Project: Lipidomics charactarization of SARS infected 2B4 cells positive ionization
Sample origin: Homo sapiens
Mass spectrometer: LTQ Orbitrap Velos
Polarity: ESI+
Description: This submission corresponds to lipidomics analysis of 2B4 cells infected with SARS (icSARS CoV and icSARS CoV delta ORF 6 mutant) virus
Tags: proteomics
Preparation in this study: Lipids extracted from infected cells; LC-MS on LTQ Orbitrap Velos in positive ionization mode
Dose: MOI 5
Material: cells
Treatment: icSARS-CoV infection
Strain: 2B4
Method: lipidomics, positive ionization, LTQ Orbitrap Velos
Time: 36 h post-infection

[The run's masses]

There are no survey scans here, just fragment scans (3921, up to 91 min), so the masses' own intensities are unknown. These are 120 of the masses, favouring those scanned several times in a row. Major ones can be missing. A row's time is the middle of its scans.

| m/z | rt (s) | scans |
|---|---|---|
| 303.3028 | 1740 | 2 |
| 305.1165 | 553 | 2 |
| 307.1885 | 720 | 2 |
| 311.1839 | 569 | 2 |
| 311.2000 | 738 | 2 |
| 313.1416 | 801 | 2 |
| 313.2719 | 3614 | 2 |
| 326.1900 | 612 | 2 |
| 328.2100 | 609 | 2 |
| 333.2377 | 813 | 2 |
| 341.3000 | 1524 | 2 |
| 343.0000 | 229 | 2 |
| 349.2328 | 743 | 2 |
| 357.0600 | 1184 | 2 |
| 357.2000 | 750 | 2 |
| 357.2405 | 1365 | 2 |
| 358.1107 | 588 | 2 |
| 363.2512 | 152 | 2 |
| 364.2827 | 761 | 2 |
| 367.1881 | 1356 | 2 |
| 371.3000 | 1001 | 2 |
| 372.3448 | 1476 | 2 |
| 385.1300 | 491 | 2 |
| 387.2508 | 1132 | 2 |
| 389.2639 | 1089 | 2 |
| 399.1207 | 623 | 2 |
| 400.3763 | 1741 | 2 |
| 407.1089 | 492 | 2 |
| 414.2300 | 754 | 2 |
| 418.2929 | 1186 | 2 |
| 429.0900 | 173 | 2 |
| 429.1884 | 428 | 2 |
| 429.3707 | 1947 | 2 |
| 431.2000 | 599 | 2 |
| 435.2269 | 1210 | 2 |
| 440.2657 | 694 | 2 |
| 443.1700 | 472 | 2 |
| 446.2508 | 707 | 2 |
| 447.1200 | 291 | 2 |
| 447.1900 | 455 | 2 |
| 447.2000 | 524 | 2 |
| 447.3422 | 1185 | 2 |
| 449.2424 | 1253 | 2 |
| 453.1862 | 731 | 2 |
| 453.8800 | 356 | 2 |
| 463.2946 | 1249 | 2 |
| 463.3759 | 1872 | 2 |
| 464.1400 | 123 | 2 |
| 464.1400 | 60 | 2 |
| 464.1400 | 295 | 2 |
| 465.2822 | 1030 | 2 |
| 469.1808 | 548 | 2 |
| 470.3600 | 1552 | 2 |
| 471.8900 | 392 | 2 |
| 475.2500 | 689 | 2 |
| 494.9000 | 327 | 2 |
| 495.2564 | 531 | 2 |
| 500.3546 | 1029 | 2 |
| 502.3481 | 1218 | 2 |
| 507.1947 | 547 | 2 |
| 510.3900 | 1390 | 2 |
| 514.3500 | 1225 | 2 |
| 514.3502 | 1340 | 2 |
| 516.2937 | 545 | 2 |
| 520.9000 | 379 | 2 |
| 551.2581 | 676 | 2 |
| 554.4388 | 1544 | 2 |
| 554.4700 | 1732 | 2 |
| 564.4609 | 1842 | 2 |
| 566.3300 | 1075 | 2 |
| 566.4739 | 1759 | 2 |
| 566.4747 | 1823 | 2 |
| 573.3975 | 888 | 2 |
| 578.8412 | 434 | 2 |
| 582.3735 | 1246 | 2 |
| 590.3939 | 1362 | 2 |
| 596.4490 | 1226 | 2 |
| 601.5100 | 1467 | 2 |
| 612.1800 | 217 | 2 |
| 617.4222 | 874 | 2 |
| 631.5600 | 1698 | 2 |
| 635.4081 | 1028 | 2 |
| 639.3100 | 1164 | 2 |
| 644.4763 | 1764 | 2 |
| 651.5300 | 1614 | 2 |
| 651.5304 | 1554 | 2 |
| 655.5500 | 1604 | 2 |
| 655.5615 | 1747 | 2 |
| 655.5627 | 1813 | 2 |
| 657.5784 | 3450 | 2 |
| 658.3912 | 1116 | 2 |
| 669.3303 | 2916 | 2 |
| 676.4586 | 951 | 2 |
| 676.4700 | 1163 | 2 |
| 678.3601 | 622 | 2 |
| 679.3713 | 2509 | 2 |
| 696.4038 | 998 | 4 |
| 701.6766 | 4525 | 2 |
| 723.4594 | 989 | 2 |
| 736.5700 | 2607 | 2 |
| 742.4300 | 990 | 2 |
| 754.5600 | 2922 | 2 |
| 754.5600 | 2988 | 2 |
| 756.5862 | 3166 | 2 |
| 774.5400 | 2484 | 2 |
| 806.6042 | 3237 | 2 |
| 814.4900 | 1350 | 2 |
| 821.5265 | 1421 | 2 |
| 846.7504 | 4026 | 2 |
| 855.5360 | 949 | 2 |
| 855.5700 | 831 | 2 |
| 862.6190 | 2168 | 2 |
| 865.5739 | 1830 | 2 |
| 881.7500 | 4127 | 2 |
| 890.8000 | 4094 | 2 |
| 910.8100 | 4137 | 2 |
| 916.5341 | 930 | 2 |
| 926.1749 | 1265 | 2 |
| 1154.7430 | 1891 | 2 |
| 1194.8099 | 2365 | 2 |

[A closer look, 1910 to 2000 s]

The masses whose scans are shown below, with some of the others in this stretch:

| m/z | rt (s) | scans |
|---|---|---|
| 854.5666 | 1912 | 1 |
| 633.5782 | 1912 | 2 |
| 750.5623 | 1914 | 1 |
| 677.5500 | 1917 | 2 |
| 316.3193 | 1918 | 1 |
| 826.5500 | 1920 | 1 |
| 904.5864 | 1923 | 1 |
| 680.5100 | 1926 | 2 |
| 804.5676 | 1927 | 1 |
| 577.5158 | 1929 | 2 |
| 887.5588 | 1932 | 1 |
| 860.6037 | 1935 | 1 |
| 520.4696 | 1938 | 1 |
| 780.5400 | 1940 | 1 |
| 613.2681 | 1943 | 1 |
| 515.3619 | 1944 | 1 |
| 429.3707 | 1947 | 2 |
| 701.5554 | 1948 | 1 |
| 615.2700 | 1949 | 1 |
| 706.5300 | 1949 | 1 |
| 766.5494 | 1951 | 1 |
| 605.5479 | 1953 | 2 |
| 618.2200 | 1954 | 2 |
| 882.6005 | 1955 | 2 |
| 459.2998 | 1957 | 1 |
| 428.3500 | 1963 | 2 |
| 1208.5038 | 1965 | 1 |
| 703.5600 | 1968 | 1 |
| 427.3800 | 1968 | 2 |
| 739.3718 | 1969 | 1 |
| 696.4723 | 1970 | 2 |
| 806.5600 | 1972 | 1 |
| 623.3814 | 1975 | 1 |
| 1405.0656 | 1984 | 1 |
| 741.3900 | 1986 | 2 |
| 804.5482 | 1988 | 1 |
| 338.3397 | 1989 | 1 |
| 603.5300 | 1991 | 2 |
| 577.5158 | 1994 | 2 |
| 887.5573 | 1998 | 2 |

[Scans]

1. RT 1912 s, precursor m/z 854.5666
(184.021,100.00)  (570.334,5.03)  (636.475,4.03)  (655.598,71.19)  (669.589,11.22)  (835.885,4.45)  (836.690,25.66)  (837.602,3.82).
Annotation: Best ion formula, uncertain: C50H81NO8P+. A better scan would help confirm this.

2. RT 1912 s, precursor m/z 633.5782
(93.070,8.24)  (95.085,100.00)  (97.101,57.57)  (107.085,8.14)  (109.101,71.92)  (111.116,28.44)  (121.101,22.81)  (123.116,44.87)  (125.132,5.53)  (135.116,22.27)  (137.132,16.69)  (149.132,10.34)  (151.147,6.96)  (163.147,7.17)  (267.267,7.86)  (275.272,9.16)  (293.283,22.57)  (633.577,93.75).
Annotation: Best ion formula, uncertain: C41H77O4+. Confidence 0.81.
Assigned peaks: 93.070 = C7H9+; 95.085 = C7H11+; 97.101 = C7H13+; 107.085 = C8H11+; 109.101 = C8H13+; 111.116 = C8H15+; 121.101 = C9H13+; 123.116 = C9H15+; 125.132 = C9H17+; 135.116 = C10H15+; 137.132 = C10H17+; 149.132 = C11H17+; 151.147 = C11H19+; 163.147 = C12H19+; 267.267 = C18H35O+; 275.272 = C20H35+; 293.283 = C20H37O+; 633.577 = C41H77O4+ (precursor)

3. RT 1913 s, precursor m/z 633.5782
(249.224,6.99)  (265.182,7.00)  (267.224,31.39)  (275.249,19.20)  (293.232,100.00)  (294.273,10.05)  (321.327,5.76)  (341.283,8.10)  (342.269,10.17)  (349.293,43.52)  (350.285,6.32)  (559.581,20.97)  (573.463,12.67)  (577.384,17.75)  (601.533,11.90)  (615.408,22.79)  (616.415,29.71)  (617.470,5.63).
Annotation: Best ion formula, uncertain: C41H77O4+. A better scan would help confirm this. Some main peaks are unassigned, so the spectrum may be mixed.

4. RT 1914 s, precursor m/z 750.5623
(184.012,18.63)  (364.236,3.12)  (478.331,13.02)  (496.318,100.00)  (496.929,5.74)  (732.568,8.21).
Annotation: Best ion formula, uncertain: C40H81NO9P+. A better scan would help confirm this.

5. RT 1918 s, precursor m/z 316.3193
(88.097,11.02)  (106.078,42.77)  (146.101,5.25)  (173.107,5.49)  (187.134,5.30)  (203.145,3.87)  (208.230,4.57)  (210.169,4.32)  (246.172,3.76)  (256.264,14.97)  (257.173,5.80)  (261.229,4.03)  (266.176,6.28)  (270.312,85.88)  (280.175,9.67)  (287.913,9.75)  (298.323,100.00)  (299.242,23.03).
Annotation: Best ion formula, uncertain: C19H42NO2+. A better scan would help confirm this.

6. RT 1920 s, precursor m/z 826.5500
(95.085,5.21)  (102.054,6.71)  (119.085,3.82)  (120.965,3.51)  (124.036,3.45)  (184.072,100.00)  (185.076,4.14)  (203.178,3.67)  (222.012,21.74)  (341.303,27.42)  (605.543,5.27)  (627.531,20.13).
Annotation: Low-mass fragments fit 102.054 C4H8NO2+, 95.085 C7H11+. Formula: undetermined. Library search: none.

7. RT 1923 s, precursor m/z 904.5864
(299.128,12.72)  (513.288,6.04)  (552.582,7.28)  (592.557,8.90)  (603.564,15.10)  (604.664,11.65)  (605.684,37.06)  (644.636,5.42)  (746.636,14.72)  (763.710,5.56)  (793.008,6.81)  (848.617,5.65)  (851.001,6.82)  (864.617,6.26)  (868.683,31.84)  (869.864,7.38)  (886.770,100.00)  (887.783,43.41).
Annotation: Best ion formula, uncertain: C47H87NO13P+. Some main peaks are unassigned, so the spectrum may be mixed.

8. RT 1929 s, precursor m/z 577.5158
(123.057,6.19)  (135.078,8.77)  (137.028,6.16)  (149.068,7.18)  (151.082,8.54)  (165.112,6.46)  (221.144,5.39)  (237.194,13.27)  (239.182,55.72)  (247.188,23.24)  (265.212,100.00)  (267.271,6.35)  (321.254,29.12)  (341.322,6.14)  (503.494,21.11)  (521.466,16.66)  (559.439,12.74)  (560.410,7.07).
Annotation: Best ion formula, uncertain: C37H69O4+. A better scan would help confirm this.

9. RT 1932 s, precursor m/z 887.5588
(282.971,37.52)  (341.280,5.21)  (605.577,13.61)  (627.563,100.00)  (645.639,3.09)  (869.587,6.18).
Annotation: Likely formula C45H85O13P ([M+Na]+, ion C45H85NaO13P+). A better scan would help confirm this. Confidence 0.80.
Assigned peaks: 341.280 = C22H38NaO+; 627.563 = C40H76NaO3+

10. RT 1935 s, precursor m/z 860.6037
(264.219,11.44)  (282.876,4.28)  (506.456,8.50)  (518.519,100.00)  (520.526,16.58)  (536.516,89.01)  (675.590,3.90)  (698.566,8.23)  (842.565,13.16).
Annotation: Best ion formula, uncertain: C46H86NO13+.

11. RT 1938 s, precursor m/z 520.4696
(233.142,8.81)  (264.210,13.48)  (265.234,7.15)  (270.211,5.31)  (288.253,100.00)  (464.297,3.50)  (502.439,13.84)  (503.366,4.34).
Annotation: Tentative formulas, best first: C33H62NO3+, score 0.40. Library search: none.

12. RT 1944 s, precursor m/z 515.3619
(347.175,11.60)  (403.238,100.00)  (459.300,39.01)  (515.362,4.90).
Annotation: Tentatively Irgafos 38, CCOP(Oc1c(C)cc(C(C)(C)C)cc1C(C)(C)C)Oc1c(C)cc(C(C)(C)C)cc1C(C)(C)C or a related isomer (C32H51O3P, [M+H]+). Confidence 0.52. Class: Benzene and substituted derivatives.
Ranked candidates for C32H51O3P [M+H]+: Irgafos 38, CCOP(Oc1c(C)cc(C(C)(C)C)cc1C(C)(C)C)Oc1c(C)cc(C(C)(C)C)cc1C(C)(C)C: 0.21; CCCCOP(Oc1ccc(C(C)(C)C)cc1C(C)(C)C)Oc1ccc(C(C)(C)C)cc1C(C)(C)C (in silico): 0.07; tert-butyl bis(2,4-ditert-butylphenyl) phosphite, CC(C)(C)OP(Oc1ccc(C(C)(C)C)cc1C(C)(C)C)Oc1ccc(C(C)(C)C)cc1C(C)(C)C: 0.07; not listed: 0.65
Assigned peaks: 347.175 = C20H28O3P+; 403.238 = C24H36O3P+; 459.300 = C28H44O3P+; 515.362 = C32H52O3P+ (precursor)

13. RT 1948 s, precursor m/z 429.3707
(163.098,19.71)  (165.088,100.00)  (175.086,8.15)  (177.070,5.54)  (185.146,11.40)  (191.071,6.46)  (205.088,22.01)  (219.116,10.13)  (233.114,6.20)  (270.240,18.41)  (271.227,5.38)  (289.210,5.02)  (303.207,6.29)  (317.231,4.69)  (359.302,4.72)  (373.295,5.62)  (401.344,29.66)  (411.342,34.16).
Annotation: Composition C29H49O2+; not identified further. A better scan would help confirm this. Some main peaks are unassigned, so the spectrum may be mixed.

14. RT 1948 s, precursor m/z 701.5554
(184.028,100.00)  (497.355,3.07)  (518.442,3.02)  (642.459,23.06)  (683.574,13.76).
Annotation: Likely formula C39H77N2O6P ([M+H]+, ion C39H78N2O6P+). Confidence 0.81. Class: Sphingolipids. A better scan would help confirm this.
Assigned peaks: 184.028 = C8H9O3P+•

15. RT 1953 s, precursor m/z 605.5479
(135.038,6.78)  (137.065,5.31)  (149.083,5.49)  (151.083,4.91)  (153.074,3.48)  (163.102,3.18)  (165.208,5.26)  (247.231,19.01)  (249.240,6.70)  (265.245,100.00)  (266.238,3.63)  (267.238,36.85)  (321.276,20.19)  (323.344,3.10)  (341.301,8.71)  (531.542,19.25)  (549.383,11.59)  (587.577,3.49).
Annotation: Best ion formula, uncertain: C39H73O4+.

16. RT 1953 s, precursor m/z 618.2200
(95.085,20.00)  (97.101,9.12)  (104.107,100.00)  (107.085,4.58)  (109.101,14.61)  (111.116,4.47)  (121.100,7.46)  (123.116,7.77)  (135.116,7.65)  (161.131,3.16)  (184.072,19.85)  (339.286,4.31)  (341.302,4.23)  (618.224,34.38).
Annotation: Tentative formulas, best first: C23H40NO18+, score 0.88. Under C23H40NO18+: assigned ions: 135.116 C10H15+, 123.116 C9H15+, 121.100 C9H13+, 111.116 C8H15+, 109.101 C8H13+, 107.085 C8H11+, 104.107 C5H14NO+, 97.101 C7H13+, 95.085 C7H11+. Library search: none.

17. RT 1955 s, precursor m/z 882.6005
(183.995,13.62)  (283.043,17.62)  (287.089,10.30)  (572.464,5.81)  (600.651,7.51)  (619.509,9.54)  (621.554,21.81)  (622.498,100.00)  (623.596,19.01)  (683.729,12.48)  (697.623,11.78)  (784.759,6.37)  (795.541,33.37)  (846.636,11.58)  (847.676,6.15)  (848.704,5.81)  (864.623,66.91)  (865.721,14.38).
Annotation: Likely the lipid PI 36:1 (C45H85O13P, [M+NH4]+). This ion alone may not settle the call. Confidence 0.79.
Assigned peaks: 283.043 = C12H11O8+; 287.089 = C16H15O5+; 621.554 = C36H78O5P+; 623.596 = C40H79O4+; 697.623 = C43H86O4P+

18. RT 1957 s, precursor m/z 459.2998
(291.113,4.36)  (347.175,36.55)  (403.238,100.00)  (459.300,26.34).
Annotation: Likely formula C28H43O3P ([M+H]+, ion C28H44O3P+). Confidence 0.73.
Ranked candidates for C28H43O3P [M+H]+: CCC(C)c1ccc(OP(=O)(CC(C)CC(C)(C)C)Oc2ccc(C(C)CC)cc2)cc1: 0.37; CCC(C)c1cccc(OP(=O)(CC(C)CC(C)(C)C)Oc2ccccc2C(C)CC)c1: 0.07; not listed: 0.56
Assigned peaks: 291.113 = C16H20O3P+; 347.175 = C20H28O3P+; 403.238 = C24H36O3P+; 459.300 = C28H44O3P+ (precursor)

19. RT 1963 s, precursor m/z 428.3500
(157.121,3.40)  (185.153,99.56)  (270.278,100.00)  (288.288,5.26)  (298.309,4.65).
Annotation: Best ion formula, uncertain: C28H46NO2+. A better scan would help confirm this. Confidence 0.83.
Assigned peaks: 185.153 = C11H21O2+; 270.278 = C17H36NO+; 288.288 = C17H38NO2+; 298.309 = C19H40NO+

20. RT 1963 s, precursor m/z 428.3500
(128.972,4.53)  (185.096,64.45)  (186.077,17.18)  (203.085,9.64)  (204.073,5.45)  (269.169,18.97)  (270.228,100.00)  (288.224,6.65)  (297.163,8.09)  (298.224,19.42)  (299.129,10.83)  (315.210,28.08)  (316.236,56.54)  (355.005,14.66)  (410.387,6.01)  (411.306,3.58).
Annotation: Best ion formula, uncertain: C28H46NO2+. A better scan would help confirm this. Some main peaks are unassigned, so the spectrum may be mixed.

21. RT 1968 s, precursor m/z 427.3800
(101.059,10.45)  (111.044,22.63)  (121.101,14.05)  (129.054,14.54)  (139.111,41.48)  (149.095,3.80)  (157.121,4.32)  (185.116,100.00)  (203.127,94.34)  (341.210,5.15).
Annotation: Low-mass fragments fit 139.111 C9H15O+, 129.054 C6H9O3+, 121.101 C9H13+, 111.044 C6H7O2+, 101.059 C5H9O2+. Formula: undetermined. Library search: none.

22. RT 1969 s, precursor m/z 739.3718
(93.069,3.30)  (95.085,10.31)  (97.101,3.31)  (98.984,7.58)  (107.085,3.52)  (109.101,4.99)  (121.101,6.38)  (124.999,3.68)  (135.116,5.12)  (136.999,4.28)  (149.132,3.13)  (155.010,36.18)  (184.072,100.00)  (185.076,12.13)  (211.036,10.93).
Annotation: Low-mass fragments fit 135.116 C10H15+, 121.101 C9H13+, 95.085 C7H11+. Formula: undetermined. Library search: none.

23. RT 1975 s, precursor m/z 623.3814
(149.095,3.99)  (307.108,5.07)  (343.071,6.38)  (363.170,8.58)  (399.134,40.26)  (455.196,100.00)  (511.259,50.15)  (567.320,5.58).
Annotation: Tentative formulas, best first: C38H56O5P+, score 0.19. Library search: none.

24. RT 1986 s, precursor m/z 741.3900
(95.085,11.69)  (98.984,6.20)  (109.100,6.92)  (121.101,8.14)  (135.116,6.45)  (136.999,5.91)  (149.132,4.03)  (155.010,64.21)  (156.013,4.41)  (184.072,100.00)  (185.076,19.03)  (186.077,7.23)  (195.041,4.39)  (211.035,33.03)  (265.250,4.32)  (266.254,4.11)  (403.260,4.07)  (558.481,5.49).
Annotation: Low-mass fragments fit 135.116 C10H15+, 121.101 C9H13+, 109.100 C8H13+, 95.085 C7H11+. Formula: undetermined. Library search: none.

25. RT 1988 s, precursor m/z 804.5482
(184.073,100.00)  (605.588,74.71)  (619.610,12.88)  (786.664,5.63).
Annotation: Fragments are those of a phosphatidylcholine. Mass fits PC 38:7, C46H78NO8P, as [M+H]+.
Assigned peaks: 184.073 = C5H15NO4P+; 605.588 = C43H75N+•

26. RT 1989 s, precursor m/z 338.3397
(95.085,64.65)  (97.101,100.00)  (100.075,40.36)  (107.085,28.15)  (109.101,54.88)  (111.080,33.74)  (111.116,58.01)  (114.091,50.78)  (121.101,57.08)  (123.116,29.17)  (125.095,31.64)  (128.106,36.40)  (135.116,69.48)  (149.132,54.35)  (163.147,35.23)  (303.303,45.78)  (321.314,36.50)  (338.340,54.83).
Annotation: Likely formula C22H43NO ([M+H]+, ion C22H44NO+). Confidence 0.95. Class: Fatty Acyls.
Assigned peaks: 95.085 = C7H11+; 97.101 = C7H13+; 100.075 = C5H10NO+; 107.085 = C8H11+; 109.101 = C8H13+; 111.080 = C7H11O+; 111.116 = C8H15+; 114.091 = C6H12NO+; 121.101 = C9H13+; 123.116 = C9H15+; 125.095 = C8H13O+; 128.106 = C7H14NO+; 135.116 = C10H15+; 149.132 = C11H17+; 163.147 = C12H19+; 303.303 = C22H39+; 321.314 = C22H41O+; 338.340 = C22H44NO+ (precursor)

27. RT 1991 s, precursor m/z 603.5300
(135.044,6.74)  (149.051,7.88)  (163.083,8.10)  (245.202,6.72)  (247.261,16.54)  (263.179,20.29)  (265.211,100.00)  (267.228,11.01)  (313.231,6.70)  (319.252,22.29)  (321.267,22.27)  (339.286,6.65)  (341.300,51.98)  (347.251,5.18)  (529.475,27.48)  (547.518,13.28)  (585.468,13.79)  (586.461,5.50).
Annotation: Composition C39H71O4+; not identified further. A better scan would help confirm this. Some main peaks are unassigned, so the spectrum may be mixed.

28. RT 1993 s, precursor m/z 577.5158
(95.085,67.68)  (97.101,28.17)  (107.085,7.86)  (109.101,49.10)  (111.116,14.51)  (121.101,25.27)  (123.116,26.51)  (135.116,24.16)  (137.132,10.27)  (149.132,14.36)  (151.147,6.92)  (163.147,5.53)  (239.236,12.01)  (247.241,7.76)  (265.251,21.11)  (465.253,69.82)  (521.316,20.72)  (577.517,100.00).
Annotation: Composition C37H69O4+; not identified further. Confidence 1.00. Class: Glycerolipids.
Assigned peaks: 95.085 = C7H11+; 97.101 = C7H13+; 107.085 = C8H11+; 109.101 = C8H13+; 111.116 = C8H15+; 121.101 = C9H13+; 123.116 = C9H15+; 135.116 = C10H15+; 137.132 = C10H17+; 149.132 = C11H17+; 151.147 = C11H19+; 163.147 = C12H19+; 239.236 = C16H31O+; 247.241 = C18H31+; 265.251 = C18H33O+; 577.517 = C37H69O4+ (precursor)

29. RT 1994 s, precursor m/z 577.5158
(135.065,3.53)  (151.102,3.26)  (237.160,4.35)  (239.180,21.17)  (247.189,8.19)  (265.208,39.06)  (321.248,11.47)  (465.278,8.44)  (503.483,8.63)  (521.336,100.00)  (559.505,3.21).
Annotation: Best ion formula, uncertain: C37H69O4+. A better scan would help confirm this. Some main peaks are unassigned, so the spectrum may be mixed.

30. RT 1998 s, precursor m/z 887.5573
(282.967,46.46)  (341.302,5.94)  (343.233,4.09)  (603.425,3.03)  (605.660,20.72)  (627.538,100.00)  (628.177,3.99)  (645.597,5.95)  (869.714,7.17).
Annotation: Composition C45H85NaO13P+; not identified further. A better scan would help confirm this.

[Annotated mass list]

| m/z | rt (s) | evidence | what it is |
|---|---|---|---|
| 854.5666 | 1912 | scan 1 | tentatively C50H81NO8P+ |
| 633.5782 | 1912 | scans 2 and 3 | tentatively C41H77O4+ |
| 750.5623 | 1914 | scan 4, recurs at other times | tentatively C40H81NO9P+ (perhaps background, or a peak's tail) |
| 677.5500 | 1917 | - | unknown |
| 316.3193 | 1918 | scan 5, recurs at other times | tentatively C19H42NO2+ (perhaps background, or a peak's tail) |
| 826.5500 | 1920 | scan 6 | unknown |
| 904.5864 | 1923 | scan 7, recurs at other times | tentatively C47H87NO13P+ (the spectrum may be mixed) (perhaps background, or a peak's tail) |
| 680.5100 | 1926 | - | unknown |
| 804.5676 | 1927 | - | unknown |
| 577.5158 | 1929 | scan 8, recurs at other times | tentatively C37H69O4+ (perhaps background, or a peak's tail) |
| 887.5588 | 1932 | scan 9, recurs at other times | probably C45H85O13P [M+Na]+ (perhaps background, or a peak's tail) |
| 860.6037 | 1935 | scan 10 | tentatively C46H86NO13+ |
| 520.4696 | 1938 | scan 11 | unknown |
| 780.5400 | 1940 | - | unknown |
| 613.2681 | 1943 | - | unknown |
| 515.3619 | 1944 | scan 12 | tentatively Irgafos 38 or an isomer, C32H51O3P [M+H]+, usually a lab contaminant |
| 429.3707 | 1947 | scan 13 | probably C29H49O2+ (the spectrum may be mixed) |
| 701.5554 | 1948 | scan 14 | probably C39H77N2O6P [M+H]+ |
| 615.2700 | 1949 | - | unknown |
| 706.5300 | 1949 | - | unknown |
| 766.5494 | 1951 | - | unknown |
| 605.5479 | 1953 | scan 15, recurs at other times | tentatively C39H73O4+ (perhaps background, or a peak's tail) |
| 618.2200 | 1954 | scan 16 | unknown |
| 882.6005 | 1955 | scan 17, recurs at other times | likely PI 36:1, C45H85O13P [M+NH4]+ (perhaps background, or a peak's tail) |
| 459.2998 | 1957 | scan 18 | probably C28H43O3P [M+H]+ |
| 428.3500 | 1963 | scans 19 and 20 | tentatively C28H46NO2+ |
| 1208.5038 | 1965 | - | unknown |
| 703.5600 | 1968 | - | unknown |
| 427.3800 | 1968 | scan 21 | unknown |
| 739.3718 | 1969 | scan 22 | unknown |
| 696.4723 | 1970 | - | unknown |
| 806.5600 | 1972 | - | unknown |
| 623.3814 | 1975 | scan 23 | unknown |
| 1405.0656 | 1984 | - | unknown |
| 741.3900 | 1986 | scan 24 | unknown |
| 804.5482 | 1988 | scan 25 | PC 38:7, C46H78NO8P [M+H]+ |
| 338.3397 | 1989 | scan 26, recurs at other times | probably C22H43NO [M+H]+ (perhaps background, or a peak's tail) |
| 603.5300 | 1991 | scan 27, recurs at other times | probably C39H71O4+ (the spectrum may be mixed) (perhaps background, or a peak's tail) |
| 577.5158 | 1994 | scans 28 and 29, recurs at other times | C37H69O4+ (perhaps background, or a peak's tail) |
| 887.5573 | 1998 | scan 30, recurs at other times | probably C45H85NaO13P+ (perhaps background, or a peak's tail) |